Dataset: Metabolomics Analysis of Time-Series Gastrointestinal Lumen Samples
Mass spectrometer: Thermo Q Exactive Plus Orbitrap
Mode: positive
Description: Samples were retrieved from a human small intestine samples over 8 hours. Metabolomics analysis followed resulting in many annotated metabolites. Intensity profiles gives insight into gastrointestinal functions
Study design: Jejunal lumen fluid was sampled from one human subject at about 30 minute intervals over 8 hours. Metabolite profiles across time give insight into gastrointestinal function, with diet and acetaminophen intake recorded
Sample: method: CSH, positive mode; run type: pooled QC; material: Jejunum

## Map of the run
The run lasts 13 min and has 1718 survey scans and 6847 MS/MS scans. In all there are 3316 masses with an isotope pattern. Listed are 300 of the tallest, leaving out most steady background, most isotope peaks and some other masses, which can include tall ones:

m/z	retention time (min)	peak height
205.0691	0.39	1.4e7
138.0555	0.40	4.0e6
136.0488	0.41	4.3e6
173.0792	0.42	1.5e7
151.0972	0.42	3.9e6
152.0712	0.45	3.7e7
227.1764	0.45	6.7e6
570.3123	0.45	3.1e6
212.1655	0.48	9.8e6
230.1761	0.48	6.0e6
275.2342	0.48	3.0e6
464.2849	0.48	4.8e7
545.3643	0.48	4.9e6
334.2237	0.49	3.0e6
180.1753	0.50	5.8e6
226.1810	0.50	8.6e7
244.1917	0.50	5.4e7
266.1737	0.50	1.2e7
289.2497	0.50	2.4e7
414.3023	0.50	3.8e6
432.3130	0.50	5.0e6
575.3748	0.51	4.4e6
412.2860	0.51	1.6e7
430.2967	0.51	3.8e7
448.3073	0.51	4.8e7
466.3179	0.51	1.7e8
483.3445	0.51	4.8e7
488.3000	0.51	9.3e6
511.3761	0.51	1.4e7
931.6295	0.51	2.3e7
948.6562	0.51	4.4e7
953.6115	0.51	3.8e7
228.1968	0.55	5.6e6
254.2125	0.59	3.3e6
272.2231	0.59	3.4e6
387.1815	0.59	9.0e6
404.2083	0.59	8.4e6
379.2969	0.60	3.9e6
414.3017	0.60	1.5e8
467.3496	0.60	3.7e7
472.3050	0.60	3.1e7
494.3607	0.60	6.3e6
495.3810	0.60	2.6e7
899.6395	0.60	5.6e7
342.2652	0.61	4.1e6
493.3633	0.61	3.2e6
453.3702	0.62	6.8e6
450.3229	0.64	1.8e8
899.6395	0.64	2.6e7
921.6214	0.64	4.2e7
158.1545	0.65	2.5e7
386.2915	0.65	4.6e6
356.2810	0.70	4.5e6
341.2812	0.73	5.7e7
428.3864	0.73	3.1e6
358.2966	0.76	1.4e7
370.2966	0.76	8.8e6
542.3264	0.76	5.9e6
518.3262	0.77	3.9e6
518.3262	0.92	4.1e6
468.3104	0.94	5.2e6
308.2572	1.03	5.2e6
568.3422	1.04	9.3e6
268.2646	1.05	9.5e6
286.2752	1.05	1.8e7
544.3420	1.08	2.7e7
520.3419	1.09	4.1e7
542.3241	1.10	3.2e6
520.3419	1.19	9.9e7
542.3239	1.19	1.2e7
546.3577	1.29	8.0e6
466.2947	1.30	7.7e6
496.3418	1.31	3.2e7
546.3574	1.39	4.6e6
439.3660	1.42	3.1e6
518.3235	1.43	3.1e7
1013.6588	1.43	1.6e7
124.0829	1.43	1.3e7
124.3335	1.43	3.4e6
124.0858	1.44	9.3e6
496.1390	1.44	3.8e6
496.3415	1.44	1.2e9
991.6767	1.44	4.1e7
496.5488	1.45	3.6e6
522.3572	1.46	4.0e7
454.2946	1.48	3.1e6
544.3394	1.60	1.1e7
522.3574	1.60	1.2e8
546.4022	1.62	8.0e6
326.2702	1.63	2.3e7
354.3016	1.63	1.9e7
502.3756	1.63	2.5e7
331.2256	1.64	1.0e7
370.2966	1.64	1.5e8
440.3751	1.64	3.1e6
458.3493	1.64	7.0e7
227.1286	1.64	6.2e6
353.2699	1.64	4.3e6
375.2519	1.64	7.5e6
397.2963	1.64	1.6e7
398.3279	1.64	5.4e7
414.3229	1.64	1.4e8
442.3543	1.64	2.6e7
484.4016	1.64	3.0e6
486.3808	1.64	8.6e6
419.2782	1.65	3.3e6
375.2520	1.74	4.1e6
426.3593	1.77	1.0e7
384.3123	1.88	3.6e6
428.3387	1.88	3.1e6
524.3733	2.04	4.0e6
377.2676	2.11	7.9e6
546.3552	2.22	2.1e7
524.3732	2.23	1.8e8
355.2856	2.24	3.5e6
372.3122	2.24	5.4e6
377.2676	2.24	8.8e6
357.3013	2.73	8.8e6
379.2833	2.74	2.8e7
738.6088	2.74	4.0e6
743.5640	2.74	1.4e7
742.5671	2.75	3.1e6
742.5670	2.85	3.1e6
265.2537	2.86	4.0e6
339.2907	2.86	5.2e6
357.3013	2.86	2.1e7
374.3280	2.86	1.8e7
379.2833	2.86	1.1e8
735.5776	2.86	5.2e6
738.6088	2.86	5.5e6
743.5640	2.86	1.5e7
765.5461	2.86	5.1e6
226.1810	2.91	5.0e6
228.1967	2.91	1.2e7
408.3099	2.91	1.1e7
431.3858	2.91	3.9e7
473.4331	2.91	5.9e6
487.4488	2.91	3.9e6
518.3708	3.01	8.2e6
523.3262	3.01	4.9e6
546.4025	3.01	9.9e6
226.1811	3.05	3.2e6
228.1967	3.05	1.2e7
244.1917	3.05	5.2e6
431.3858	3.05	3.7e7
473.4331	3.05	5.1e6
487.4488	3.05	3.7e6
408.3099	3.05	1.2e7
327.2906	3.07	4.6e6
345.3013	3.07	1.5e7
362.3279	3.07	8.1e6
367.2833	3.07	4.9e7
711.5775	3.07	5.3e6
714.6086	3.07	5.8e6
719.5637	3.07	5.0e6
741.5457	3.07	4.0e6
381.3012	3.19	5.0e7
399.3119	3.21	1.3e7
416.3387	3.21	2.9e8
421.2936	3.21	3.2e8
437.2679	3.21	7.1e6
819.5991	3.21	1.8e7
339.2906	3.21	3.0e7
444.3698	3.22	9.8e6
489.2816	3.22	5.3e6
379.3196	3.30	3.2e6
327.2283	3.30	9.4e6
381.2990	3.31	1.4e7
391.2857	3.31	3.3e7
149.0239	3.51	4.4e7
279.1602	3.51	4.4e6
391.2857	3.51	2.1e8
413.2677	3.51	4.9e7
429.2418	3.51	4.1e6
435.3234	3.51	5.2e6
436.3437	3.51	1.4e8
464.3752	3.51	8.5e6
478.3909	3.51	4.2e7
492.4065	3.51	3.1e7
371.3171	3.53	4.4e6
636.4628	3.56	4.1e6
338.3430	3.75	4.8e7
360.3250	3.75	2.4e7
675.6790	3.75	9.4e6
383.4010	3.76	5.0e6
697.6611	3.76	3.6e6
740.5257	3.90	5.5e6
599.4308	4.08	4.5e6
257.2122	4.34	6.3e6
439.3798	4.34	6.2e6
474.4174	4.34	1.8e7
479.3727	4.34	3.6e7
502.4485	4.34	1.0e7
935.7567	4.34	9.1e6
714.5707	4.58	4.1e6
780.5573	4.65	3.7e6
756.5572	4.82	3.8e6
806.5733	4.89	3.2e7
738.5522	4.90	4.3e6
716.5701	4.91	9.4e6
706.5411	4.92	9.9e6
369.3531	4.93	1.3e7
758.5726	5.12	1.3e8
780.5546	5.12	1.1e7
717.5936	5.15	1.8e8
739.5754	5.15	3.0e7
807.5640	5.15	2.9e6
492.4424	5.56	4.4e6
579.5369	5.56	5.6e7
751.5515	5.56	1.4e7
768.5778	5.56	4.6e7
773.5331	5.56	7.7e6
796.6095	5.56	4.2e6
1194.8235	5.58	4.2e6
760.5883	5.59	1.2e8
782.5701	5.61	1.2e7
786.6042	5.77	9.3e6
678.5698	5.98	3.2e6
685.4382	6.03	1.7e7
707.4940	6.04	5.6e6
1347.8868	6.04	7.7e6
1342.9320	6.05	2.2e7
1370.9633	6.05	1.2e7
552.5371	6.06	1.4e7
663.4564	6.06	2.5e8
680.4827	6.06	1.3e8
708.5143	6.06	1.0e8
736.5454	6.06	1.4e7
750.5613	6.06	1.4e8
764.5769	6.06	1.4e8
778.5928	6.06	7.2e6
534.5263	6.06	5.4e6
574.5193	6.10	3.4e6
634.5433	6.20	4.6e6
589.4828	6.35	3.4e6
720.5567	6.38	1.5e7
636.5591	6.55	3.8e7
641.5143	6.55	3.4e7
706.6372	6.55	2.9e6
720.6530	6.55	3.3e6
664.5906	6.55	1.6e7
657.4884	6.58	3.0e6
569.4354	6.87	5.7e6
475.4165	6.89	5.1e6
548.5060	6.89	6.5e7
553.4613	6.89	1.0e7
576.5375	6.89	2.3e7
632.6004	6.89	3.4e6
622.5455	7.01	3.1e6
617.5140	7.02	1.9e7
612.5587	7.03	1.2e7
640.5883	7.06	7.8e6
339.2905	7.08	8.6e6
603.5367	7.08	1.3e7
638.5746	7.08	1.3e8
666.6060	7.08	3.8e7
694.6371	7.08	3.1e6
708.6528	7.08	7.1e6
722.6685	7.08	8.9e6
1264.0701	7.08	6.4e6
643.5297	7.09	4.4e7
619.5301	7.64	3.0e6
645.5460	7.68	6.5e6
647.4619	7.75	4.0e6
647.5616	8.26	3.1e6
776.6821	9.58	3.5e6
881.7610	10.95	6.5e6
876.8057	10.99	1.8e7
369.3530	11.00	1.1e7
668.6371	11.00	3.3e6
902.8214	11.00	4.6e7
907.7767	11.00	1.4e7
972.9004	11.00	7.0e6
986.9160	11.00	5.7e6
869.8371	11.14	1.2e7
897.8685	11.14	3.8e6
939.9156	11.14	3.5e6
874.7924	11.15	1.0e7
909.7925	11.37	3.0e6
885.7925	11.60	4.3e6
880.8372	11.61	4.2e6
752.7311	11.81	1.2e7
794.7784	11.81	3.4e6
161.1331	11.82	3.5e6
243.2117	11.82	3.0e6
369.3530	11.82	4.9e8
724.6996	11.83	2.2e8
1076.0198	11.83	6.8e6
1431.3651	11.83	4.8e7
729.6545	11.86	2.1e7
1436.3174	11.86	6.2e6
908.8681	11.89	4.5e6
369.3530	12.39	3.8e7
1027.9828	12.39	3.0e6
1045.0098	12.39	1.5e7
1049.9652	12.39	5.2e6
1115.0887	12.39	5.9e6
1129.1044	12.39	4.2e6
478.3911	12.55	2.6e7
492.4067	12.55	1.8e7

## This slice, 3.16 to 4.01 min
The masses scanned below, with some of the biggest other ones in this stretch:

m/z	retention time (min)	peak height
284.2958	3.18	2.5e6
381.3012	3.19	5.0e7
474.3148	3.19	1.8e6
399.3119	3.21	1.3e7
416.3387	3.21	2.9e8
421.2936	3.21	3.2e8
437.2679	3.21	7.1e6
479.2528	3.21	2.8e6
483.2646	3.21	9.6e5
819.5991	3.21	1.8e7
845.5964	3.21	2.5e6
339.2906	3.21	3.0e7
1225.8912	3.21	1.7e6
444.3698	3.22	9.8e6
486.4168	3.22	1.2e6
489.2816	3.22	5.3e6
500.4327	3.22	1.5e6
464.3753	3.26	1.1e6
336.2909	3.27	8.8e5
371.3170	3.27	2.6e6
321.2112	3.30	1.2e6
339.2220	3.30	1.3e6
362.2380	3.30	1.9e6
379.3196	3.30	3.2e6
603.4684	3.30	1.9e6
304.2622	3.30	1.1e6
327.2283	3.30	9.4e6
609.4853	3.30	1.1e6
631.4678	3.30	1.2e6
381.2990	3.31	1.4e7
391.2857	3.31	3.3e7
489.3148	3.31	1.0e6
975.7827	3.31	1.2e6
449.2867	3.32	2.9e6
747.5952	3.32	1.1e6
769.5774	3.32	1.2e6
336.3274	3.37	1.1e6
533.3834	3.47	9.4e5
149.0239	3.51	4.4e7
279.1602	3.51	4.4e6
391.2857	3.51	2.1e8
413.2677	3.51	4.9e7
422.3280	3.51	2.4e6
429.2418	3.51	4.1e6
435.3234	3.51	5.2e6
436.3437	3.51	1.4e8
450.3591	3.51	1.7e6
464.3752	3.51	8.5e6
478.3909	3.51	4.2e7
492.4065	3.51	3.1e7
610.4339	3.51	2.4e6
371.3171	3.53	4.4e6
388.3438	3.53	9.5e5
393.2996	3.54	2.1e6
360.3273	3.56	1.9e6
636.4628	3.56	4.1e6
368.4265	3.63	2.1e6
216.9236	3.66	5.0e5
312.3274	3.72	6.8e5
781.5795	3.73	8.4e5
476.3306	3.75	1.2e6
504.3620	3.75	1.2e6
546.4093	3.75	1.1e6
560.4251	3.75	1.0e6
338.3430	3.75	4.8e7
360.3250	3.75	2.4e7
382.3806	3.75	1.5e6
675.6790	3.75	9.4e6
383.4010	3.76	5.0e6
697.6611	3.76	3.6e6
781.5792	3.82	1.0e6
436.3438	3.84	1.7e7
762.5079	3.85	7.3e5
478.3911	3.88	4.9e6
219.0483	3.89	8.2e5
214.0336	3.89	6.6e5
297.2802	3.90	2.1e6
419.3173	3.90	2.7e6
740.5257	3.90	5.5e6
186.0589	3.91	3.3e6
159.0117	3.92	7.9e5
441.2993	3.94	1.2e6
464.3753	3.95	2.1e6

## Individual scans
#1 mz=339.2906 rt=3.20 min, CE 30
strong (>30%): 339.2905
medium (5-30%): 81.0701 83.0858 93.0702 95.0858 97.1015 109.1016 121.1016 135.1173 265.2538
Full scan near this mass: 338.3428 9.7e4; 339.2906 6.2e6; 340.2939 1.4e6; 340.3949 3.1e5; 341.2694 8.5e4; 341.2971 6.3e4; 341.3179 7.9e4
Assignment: Ion formula C21H39O3+; adduct and structure open. Likely class: Glycerolipids. Possibly formed in the source.
Peak formulas, by exact mass:
  339.2905 C21H39O3+ precursor
  265.2538 C18H33O+ (loss of C3H6O2)
  135.1173 C10H15+
  121.1016 C9H13+
  109.1016 C8H13+
  97.1015 C7H13+
  95.0858 C7H11+
  93.0702 C7H9+
  83.0858 C6H11+
  81.0701 C6H9+

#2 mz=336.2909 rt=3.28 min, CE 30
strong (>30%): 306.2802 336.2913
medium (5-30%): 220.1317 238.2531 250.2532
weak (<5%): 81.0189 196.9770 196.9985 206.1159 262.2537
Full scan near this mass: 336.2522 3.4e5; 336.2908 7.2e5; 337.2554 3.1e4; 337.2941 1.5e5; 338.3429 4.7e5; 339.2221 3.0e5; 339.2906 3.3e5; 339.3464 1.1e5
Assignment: Ion formula C21H38NO2+; adduct and structure open.
Peak formulas, by exact mass:
  336.2913 C21H38NO2+ precursor
  306.2802 C20H36NO+ (loss of CH2O)
  250.2532 C17H32N+ (loss of C4H6O2)
  238.2531 C16H32N+ (loss of C5H6O2)

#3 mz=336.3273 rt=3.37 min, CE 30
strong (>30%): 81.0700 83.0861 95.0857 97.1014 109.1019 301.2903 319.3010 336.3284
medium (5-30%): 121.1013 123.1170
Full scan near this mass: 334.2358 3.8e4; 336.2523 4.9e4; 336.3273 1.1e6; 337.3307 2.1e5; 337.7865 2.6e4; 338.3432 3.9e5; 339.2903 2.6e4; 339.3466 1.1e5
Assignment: Ion formula C22H42NO+; adduct and structure open.
Peak formulas, by exact mass:
  336.3284 C22H42NO+ precursor
  319.3010 C22H39O+ (loss of NH3)
  301.2903 C22H37+ (loss of H2O + NH3)
  123.1170 C9H15+
  121.1013 C9H13+
  109.1019 C8H13+
  97.1014 C7H13+
  95.0857 C7H11+
  83.0861 C6H11+
  81.0700 C6H9+

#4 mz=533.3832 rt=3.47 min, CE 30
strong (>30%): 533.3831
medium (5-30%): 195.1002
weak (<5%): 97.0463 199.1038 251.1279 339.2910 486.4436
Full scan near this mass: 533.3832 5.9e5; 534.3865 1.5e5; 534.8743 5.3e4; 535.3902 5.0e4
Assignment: Ion C30H54NaO6+, likely [M+Na]+ of C30H54O6; structure open.
Peak formulas, by exact mass:
  533.3831 C30H54NaO6+ precursor
  339.2910 C21H39O3+
  251.1279 C14H19O4+
  195.1002 C9H16NaO3+

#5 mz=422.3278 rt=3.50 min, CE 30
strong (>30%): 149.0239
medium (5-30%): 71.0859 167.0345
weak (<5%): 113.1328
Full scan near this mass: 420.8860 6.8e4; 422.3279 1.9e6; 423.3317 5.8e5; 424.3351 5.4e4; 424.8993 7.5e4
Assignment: Ion C25H44NO4+, likely [M+NH4]+ of C25H40O4; structure open.
Peak formulas, by exact mass:
  167.0345 C8H7O4+
  149.0239 C8H5O3+
  71.0859 C5H11+

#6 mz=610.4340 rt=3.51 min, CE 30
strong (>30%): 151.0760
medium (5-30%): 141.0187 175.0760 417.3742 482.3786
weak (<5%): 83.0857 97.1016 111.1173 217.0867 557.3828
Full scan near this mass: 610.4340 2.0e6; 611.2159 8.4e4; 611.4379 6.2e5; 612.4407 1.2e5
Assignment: Ion formula C34H60NO8+; adduct and structure open.
Peak formulas, by exact mass:
  417.3742 C28H49O2+
  217.0867 C13H13O3+
  175.0760 C11H11O2+
  151.0760 C9H11O2+
  141.0187 C6H5O4+
  111.1173 C8H15+
  97.1016 C7H13+

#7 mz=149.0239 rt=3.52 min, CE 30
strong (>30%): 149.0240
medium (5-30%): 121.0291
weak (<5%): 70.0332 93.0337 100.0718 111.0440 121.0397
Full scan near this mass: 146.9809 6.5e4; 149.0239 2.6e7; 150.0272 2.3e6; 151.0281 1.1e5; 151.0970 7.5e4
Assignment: Ion formula C8H5O3+; adduct and structure open. Possibly formed in the source.
Peak formulas, by exact mass:
  149.0240 C8H5O3+ precursor
  121.0291 C7H5O2+ (loss of CO)
  93.0337 C6H5O+ (loss of C2O2)

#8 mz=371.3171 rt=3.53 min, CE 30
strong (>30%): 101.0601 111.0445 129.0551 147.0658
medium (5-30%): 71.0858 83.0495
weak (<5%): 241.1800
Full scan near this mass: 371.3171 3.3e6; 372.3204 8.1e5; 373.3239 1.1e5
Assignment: Di(2-ethylhexyl) adipate, C22H42O4, [M+H]+, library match (level 2). SMILES CCCCC(CC)COC(=O)CCCCC(=O)OCC(CC)CCCC.
Peak formulas, by exact mass:
  241.1800 C14H25O3+ (*C(=O)CCCCC(=O)OCC(CC)CCCC)
  147.0658 C6H11O4+
  129.0551 C6H9O3+
  111.0445 C6H7O2+
  101.0601 C5H9O2+
  71.0858 C5H11+

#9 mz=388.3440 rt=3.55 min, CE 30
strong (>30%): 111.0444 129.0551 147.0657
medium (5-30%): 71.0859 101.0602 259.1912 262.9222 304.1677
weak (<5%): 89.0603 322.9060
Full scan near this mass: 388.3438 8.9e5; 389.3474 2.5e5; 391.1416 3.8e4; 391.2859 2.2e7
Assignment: Appears at about the same time as scan 8, and the two masses fit one molecule, C22H42O4, as [M+H]+ there and [M+NH4]+ here. So this ion is probably C22H46NO4+.
Peak formulas, by exact mass:
  259.1912 C14H27O4+
  147.0657 C6H11O4+
  129.0551 C6H9O3+
  111.0444 C6H7O2+
  101.0602 C5H9O2+
  71.0859 C5H11+

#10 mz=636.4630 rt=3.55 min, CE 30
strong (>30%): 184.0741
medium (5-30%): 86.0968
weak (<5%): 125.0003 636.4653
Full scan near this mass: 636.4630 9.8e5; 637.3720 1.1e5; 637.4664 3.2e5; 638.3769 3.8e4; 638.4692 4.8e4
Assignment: Lipid PC 25:0 (C33H66NO8P, [M+H]+); chains and positions are not fixed.
Peak formulas, by exact mass:
  636.4653 C33H67NO8P+ precursor
  184.0741 C5H15NO4P+
  125.0003 C2H6O4P+
  86.0968 C5H12N+

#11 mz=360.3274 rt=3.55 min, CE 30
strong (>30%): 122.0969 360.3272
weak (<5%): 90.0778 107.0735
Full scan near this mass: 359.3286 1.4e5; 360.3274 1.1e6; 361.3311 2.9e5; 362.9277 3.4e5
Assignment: Ion C24H42NO+, likely [M+H]+ of C24H41NO; structure open.
Peak formulas, by exact mass:
  360.3272 C24H42NO+ precursor
  122.0969 C8H12N+
Chance of each structure for C24H41NO [M+H]+:
  N-(2,6-dimethylphenyl)hexadecanamide, CCCCCCCCCCCCCCCC(=O)Nc1c(C)cccc1C: 0.10
  N-(4-ethylphenyl)hexadecanamide, CCCCCCCCCCCCCCCC(=O)Nc1ccc(CC)cc1: 0.09
  something else: 0.81

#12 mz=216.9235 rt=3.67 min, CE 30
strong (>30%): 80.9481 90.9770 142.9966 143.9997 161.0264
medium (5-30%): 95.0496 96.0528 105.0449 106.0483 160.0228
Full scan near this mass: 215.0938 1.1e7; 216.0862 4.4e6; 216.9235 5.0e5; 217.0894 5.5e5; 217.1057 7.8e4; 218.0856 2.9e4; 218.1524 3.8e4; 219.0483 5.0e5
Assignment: Reads as salt cluster ion (C2O2ClF3Na3+). The spectrum may be mixed.

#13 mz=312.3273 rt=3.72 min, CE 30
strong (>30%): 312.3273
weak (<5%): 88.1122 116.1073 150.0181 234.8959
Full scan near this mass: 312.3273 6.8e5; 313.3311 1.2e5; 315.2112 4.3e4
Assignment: Ion formula C20H42NO+; adduct and structure open.
Peak formulas, by exact mass:
  312.3273 C20H42NO+ precursor
  116.1073 C6H14NO+
  88.1122 C5H14N+

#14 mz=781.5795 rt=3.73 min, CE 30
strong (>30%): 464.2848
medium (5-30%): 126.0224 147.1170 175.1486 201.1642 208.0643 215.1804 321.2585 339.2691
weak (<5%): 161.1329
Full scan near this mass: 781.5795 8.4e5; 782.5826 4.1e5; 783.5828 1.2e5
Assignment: Ion C44H81N2O7S+, likely [M+NH4]+ of C44H77NO7S; structure open.
Peak formulas, by exact mass:
  464.2848 C26H42NO4S+
  339.2691 C24H35O+
  215.1804 C16H23+
  208.0643 C7H14NO4S+
  201.1642 C15H21+
  175.1486 C13H19+
  147.1170 C11H15+
  126.0224 C2H8NO3S+
Chance of each structure for C44H77NO7S [M+NH4]+:
  CCCCCCCCC=CCCCCCCCC(=O)OC1CCC2(C)C(CCC3C2CC(O)C2(C)C(C(C)CCC(=O)NCCS(=O)(=O)O)CCC32)C1: 0.45
  CCCCCCCCC=CCCCCCCCC(=O)OC1CCC2(C)C(C1)CC(O)C1C2CCC2(C)C(C(C)CCC(=O)NCCS(=O)(=O)O)CCC12 (in silico): 0.06
  something else: 0.49

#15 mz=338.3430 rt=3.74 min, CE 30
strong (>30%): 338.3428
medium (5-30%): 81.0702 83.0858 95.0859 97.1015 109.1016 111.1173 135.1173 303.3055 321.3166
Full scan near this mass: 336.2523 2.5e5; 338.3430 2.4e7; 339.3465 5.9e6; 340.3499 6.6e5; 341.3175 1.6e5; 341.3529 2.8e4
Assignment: Ion formula C22H44NO+; adduct and structure open. Likely class: Fatty Acyls. Possibly formed in the source.
Peak formulas, by exact mass:
  338.3428 C22H44NO+ precursor
  321.3166 C22H41O+ (loss of NH3)
  303.3055 C22H39+ (loss of H2O + NH3)
  135.1173 C10H15+
  111.1173 C8H15+
  109.1016 C8H13+
  97.1015 C7H13+
  95.0859 C7H11+
  83.0858 C6H11+
  81.0702 C6H9+

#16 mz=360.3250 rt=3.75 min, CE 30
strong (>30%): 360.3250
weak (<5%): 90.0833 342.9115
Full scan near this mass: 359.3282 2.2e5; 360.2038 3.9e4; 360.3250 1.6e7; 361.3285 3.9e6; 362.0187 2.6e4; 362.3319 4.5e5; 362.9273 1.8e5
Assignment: Elutes with scan 15, and the two masses fit one molecule, C22H43NO, as [M+H]+ there and [M+Na]+ here. So this ion is probably C22H43NNaO+.

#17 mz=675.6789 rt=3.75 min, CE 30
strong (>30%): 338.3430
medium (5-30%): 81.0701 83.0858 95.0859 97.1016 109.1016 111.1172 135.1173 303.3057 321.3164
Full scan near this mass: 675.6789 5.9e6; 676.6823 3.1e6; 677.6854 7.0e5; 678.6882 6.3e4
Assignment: Elutes with scan 15, and the two masses fit one molecule, C22H43NO, as [M+H]+ there and [2M+H]+ here. So this ion is probably C44H87N2O2+.
Peak formulas, by exact mass:
  338.3430 C22H44NO+
  321.3164 C22H41O+
  303.3057 C22H39+
  135.1173 C10H15+
  111.1172 C8H15+
  109.1016 C8H13+
  97.1016 C7H13+
  95.0859 C7H11+
  83.0858 C6H11+
  81.0701 C6H9+

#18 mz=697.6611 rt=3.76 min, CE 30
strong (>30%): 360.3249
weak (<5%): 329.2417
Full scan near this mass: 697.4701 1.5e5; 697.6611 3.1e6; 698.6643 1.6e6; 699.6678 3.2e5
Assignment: Elutes with scan 15, and the two masses fit one molecule, C22H43NO, as [M+H]+ there and [2M+Na]+ here. The ion is then C44H86N2NaO2+.
Peak formulas, by exact mass:
  360.3249 C22H43NNaO+

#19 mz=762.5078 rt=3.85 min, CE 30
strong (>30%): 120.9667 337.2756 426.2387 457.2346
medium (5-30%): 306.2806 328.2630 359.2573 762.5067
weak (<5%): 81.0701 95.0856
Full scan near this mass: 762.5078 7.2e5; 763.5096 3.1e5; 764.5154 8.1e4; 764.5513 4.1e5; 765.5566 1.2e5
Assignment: [M+Na]+ of C41H74NO8P; a weak lead is LNAPE 18:2/N-18:2, CCCCCC=CCC=CCCCCCCCC(=O)NCCOP(=O)(O)OCC(O)COC(=O)CCCCCCCC=CCC=CCCCCC or something close to it.
Peak formulas, by exact mass:
  762.5067 C41H74NNaO8P+ precursor
  457.2346 C21H39NaO7P+
  426.2387 C20H38NNaO5P+
  359.2573 C21H36NaO3+
  337.2756 C21H37O3+
  328.2630 C20H35NNaO+
  306.2806 C20H36NO+
  95.0856 C7H11+

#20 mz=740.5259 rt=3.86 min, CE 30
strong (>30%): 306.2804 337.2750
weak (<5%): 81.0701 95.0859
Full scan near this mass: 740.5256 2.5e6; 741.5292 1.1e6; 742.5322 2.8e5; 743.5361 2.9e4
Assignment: [M+H]+ of C41H74NO8P; probably LNAPE 18:2/N-18:2, CCCCCC=CCC=CCCCCCCCC(=O)NCCOP(=O)(O)OCC(O)COC(=O)CCCCCCCC=CCC=CCCCCC or a near isomer.
Peak formulas, by exact mass:
  337.2750 C21H37O3+
  306.2804 C20H36NO+
  81.0701 C6H9+

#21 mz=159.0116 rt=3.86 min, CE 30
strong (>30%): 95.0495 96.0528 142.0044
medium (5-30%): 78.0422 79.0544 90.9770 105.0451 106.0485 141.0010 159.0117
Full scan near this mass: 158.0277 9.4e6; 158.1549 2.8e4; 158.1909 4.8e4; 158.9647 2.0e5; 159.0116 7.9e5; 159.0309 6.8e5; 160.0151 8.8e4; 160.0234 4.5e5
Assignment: Ion formula C6H7O3S+; adduct and structure open. Some main peaks are unassigned, so the spectrum may be mixed. The spectrum may be mixed.

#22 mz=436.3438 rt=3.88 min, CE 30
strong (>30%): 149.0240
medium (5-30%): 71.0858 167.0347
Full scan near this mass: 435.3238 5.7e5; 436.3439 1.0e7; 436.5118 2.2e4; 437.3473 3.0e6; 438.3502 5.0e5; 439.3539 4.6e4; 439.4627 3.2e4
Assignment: Ion C26H46NO4+, likely [M+NH4]+ of C26H42O4; structure open.
Peak formulas, by exact mass:
  167.0347 C8H7O4+
  149.0240 C8H5O3+
  71.0858 C5H11+
Chance of each structure for C26H42O4 [M+NH4]+:
  Dinonyl phthalate, CCCCCCCCCOC(=O)c1ccccc1C(=O)OCCCCCCCCC: 0.11
  Octyl decyl phthalate, CCCCCCCCCCOC(=O)c1ccccc1C(=O)OCCCCCCCC: 0.05
  1-O-heptyl 2-O-undecyl benzene-1,2-dicarboxylate, CCCCCCCCCCCOC(=O)c1ccccc1C(=O)OCCCCCCC: 0.04
  bis(2-ethylheptyl) benzene-1,2-dicarboxylate, CCCCCC(CC)COC(=O)c1ccccc1C(=O)OCC(CC)CCCCC: 0.03
  something else: 0.77

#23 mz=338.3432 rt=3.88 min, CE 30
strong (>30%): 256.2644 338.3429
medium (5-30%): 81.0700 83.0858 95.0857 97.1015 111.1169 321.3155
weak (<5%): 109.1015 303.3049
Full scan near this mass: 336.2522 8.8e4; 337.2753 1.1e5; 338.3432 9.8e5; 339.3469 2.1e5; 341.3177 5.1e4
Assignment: Ion formula C22H44NO+; adduct and structure open.
Peak formulas, by exact mass:
  338.3429 C22H44NO+ precursor
  321.3155 C22H41O+ (loss of NH3)
  303.3049 C22H39+ (loss of H2O + NH3)
  256.2644 C16H34NO+ (loss of C6H10)
  111.1169 C8H15+
  109.1015 C8H13+
  97.1015 C7H13+
  95.0857 C7H11+
  83.0858 C6H11+
  81.0700 C6H9+
Chance of each structure for C22H43NO [M+H]+:
  N-cyclohexylhexadecanamide, CCCCCCCCCCCCCCCC(=O)NC1CCCCC1: 0.11
  something else: 0.89

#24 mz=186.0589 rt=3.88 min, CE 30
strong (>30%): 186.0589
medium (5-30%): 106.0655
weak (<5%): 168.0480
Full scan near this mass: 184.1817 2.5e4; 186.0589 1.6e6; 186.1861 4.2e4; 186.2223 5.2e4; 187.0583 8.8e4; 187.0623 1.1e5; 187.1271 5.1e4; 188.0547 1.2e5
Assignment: Ion C8H12NO2S+, likely [M+H]+ of C8H11NO2S; structure open.
Peak formulas, by exact mass:
  186.0589 C8H12NO2S+ precursor
  168.0480 C8H10NOS+ (loss of H2O)
  106.0655 C7H8N+ (loss of CH4O2S)

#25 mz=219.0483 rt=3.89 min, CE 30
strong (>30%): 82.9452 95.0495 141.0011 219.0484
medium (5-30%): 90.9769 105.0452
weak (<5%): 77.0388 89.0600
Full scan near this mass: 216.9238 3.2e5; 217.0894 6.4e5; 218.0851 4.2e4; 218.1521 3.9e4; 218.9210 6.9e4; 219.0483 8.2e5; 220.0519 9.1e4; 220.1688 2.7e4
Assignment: [M+H]+ of C12H10O2S, probably Diphenylsulfone, O=S(=O)(c1ccccc1)c1ccccc1. Likely class: Benzene and substituted derivatives.
Peak formulas, by exact mass:
  219.0484 C12H11O2S+ precursor
  141.0011 C6H5O2S+ (*S(=O)(=O)c1ccccc1)
  95.0495 C6H7O+
Chance of each structure for C12H10O2S [M+H]+:
  Diphenylsulfone, O=S(=O)(c1ccccc1)c1ccccc1: 0.87
  something else: 0.13

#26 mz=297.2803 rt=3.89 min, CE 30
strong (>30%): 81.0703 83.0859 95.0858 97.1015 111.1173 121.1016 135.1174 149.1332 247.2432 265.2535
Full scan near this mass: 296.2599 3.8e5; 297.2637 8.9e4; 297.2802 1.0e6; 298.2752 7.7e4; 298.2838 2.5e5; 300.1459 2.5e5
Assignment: Ion C19H37O2+, likely [M+H]+ of C19H36O2; structure open.
Peak formulas, by exact mass:
  265.2535 C18H33O+ (loss of CH4O)
  247.2432 C18H31+
  149.1332 C11H17+
  135.1174 C10H15+
  121.1016 C9H13+
  111.1173 C8H15+
  97.1015 C7H13+
  95.0858 C7H11+
  83.0859 C6H11+
  81.0703 C6H9+

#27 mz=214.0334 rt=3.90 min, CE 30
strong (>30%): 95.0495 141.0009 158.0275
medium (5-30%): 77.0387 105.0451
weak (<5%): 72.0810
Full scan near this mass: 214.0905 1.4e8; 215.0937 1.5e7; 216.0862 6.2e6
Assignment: Not annotated. The spectrum may be mixed.

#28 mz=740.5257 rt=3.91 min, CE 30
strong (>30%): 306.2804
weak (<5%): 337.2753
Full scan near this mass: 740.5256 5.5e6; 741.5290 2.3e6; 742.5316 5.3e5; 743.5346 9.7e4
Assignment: [M+H]+ of C41H74NO8P; probably LNAPE 18:2/N-18:2, CCCCCC=CCC=CCCCCCCCC(=O)NCCOP(=O)(O)OCC(O)COC(=O)CCCCCCCC=CCC=CCCCCC or a near isomer.
Peak formulas, by exact mass:
  306.2804 C20H36NO+

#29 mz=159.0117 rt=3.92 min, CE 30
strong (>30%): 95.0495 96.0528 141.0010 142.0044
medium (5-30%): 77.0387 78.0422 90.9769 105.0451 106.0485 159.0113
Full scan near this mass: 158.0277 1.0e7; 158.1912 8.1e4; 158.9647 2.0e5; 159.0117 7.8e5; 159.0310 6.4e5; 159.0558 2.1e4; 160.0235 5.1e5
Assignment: Ion formula C6H7O3S+; adduct and structure open. Some main peaks are unassigned, so the spectrum may be mixed. The spectrum may be mixed.

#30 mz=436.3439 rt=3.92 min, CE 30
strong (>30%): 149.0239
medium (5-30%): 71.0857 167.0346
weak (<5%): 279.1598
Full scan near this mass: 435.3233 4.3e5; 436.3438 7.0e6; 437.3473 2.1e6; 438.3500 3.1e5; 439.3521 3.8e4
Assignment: Ion C26H46NO4+, likely [M+NH4]+ of C26H42O4; structure open.
Peak formulas, by exact mass:
  167.0346 C8H7O4+
  149.0239 C8H5O3+
  71.0857 C5H11+
Chance of each structure for C26H42O4 [M+NH4]+:
  Dinonyl phthalate, CCCCCCCCCOC(=O)c1ccccc1C(=O)OCCCCCCCCC: 0.11
  Octyl decyl phthalate, CCCCCCCCCCOC(=O)c1ccccc1C(=O)OCCCCCCCC: 0.05
  1-O-heptyl 2-O-undecyl benzene-1,2-dicarboxylate, CCCCCCCCCCCOC(=O)c1ccccc1C(=O)OCCCCCCC: 0.04
  bis(2-ethylheptyl) benzene-1,2-dicarboxylate, CCCCCC(CC)COC(=O)c1ccccc1C(=O)OCC(CC)CCCCC: 0.03
  something else: 0.77

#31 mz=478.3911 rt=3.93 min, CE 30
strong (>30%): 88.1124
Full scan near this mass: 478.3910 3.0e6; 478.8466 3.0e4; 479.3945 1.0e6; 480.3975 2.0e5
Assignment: Ion formula probably C29H52NO4+.
Peak formulas, by exact mass:
  88.1124 C5H14N+

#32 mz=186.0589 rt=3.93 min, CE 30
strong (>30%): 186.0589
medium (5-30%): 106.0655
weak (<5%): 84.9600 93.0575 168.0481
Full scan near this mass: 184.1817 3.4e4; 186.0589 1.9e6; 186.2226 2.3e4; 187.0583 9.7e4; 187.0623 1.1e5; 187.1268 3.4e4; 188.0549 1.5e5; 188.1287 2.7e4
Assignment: Ion formula probably C8H12NO2S+. A better scan would help confirm this.
Peak formulas, by exact mass:
  186.0589 C8H12NO2S+ precursor
  168.0481 C8H10NOS+ (loss of H2O)
  106.0655 C7H8N+ (loss of CH4O2S)
  93.0575 C6H7N+•

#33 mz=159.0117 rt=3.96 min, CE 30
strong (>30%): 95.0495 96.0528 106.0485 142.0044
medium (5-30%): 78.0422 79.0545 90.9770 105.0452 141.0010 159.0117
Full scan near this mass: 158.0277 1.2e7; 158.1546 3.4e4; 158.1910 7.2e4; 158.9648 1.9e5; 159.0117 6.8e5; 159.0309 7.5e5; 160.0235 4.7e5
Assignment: Ion formula C6H7O3S+; adduct and structure open. Some main peaks are unassigned, so the spectrum may be mixed. The spectrum may be mixed.

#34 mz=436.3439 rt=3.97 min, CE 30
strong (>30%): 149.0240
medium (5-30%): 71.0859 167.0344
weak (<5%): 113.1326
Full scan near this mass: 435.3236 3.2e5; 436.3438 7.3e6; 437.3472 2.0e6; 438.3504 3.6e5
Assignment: Ion C26H46NO4+, likely [M+NH4]+ of C26H42O4; structure open.
Peak formulas, by exact mass:
  167.0344 C8H7O4+
  149.0240 C8H5O3+
  113.1326 C8H17+
  71.0859 C5H11+
Chance of each structure for C26H42O4 [M+NH4]+:
  Dinonyl phthalate, CCCCCCCCCOC(=O)c1ccccc1C(=O)OCCCCCCCCC: 0.11
  Octyl decyl phthalate, CCCCCCCCCCOC(=O)c1ccccc1C(=O)OCCCCCCCC: 0.05
  1-O-heptyl 2-O-undecyl benzene-1,2-dicarboxylate, CCCCCCCCCCCOC(=O)c1ccccc1C(=O)OCCCCCCC: 0.04
  bis(2-ethylheptyl) benzene-1,2-dicarboxylate, CCCCCC(CC)COC(=O)c1ccccc1C(=O)OCC(CC)CCCCC: 0.03
  something else: 0.77

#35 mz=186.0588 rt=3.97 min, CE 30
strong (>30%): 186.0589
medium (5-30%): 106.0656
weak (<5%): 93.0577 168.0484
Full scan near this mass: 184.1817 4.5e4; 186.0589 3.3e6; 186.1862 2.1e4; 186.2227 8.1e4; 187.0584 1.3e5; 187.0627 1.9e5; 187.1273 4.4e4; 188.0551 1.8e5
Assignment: Ion formula probably C8H12NO2S+. A better scan would help confirm this.
Peak formulas, by exact mass:
  186.0589 C8H12NO2S+ precursor
  168.0484 C8H10NOS+ (loss of H2O)
  106.0656 C7H8N+ (loss of CH4O2S)
  93.0577 C6H7N+•

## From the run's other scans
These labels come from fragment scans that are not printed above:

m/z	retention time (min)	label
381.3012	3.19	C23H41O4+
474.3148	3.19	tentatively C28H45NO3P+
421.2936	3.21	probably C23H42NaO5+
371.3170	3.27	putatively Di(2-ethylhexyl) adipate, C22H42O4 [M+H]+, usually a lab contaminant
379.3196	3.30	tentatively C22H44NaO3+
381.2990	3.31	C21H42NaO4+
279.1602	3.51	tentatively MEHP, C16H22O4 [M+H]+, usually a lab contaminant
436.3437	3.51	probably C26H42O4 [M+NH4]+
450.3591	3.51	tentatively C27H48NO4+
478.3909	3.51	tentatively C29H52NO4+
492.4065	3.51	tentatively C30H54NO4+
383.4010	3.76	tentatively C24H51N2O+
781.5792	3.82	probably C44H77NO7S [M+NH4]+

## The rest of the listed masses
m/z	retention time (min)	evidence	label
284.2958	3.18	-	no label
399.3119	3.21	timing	probably [M+H]+ of the molecule that gives 421.2936 (C23H42O5)
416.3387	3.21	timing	probably [M+NH4]+ of the molecule that gives 421.2936 (C23H42O5)
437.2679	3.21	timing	probably [M+K]+ of the molecule that gives 421.2936 (C23H42O5)
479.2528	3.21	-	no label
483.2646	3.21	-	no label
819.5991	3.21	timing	probably [2M+Na]+ of the molecule that gives 421.2936 (C23H42O5)
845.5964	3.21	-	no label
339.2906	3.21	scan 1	C21H39O3+
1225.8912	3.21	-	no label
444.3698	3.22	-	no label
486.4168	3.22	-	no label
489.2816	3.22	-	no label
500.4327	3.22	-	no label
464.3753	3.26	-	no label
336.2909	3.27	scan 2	C21H38NO2+
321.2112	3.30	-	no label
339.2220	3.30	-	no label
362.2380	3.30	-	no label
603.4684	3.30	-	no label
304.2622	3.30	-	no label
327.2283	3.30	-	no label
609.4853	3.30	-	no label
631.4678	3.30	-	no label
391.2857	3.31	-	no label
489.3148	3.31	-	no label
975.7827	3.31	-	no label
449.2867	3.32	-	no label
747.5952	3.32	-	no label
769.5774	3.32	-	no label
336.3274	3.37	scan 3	C22H42NO+
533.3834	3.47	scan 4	probably C30H54O6 [M+Na]+
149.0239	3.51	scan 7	C8H5O3+
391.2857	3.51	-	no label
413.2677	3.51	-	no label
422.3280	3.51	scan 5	probably C25H40O4 [M+NH4]+
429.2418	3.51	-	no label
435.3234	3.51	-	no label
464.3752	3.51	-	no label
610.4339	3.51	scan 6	C34H60NO8+
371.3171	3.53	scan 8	putatively Di(2-ethylhexyl) adipate, C22H42O4 [M+H]+, usually a lab contaminant
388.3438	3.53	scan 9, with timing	probably [M+NH4]+ of the molecule that gives 371.3171 (putatively Di(2-ethylhexyl) adipate), usually a lab contaminant
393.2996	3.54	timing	probably [M+Na]+ of the molecule that gives 371.3171 (putatively Di(2-ethylhexyl) adipate), usually a lab contaminant
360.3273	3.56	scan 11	probably C24H41NO [M+H]+
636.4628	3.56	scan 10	PC 25:0, C33H66NO8P [M+H]+
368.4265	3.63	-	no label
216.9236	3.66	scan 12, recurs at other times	probably a salt cluster ion (perhaps background, or a peak's tail)
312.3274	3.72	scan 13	C20H42NO+
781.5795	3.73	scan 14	probably C44H77NO7S [M+NH4]+
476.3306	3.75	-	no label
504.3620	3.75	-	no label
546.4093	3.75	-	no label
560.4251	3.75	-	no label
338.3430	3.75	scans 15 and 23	C22H44NO+, which with 360.3250, 675.6790 and 697.6611 fits [M+H]+ of C22H43NO
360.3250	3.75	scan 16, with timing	probably [M+Na]+ of the molecule that gives 338.3430 (C22H43NO)
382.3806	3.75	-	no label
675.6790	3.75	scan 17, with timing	probably [2M+H]+ of the molecule that gives 338.3430 (C22H43NO)
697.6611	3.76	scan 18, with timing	probably [2M+Na]+ of the molecule that gives 338.3430 (C22H43NO)
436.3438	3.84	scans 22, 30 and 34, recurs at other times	probably C26H42O4 [M+NH4]+ (perhaps background, or a peak's tail)
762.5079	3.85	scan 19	tentatively LNAPE 18:2/N-18:2 or an isomer, C41H74NO8P [M+Na]+
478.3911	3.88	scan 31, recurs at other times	tentatively C29H52NO4+ (perhaps background, or a peak's tail)
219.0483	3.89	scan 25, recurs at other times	likely Diphenylsulfone, C12H10O2S [M+H]+, usually a lab contaminant (perhaps background, or a peak's tail)
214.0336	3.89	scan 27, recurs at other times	no label (perhaps background, or a peak's tail)
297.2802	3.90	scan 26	probably C19H36O2 [M+H]+
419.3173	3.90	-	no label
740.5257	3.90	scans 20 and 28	likely LNAPE 18:2/N-18:2 or an isomer, C41H74NO8P [M+H]+
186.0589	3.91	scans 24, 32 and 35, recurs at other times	probably C8H11NO2S [M+H]+ (perhaps background, or a peak's tail)
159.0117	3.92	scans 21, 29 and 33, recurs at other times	probably C6H7O3S+ (the spectrum may be mixed) (perhaps background, or a peak's tail)
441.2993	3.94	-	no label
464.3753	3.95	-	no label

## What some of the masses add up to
- At 3.21 min, 5 masses probably come from one molecule, C23H42O5: 421.2936 [M+Na]+, 399.3119 [M+H]+, 416.3387 [M+NH4]+, 437.2679 [M+K]+ and 819.5991 [2M+Na]+.
- At 3.53 min, 3 masses probably come from one molecule, putatively Di(2-ethylhexyl) adipate (C22H42O4), usually a lab contaminant: 371.3171 [M+H]+, 393.2996 [M+Na]+ and 388.3438 [M+NH4]+.
- At 3.75 min, 4 masses probably come from one molecule, C22H43NO: 338.3430 [M+H]+, 360.3250 [M+Na]+, 675.6790 [2M+H]+ and 697.6611 [2M+Na]+.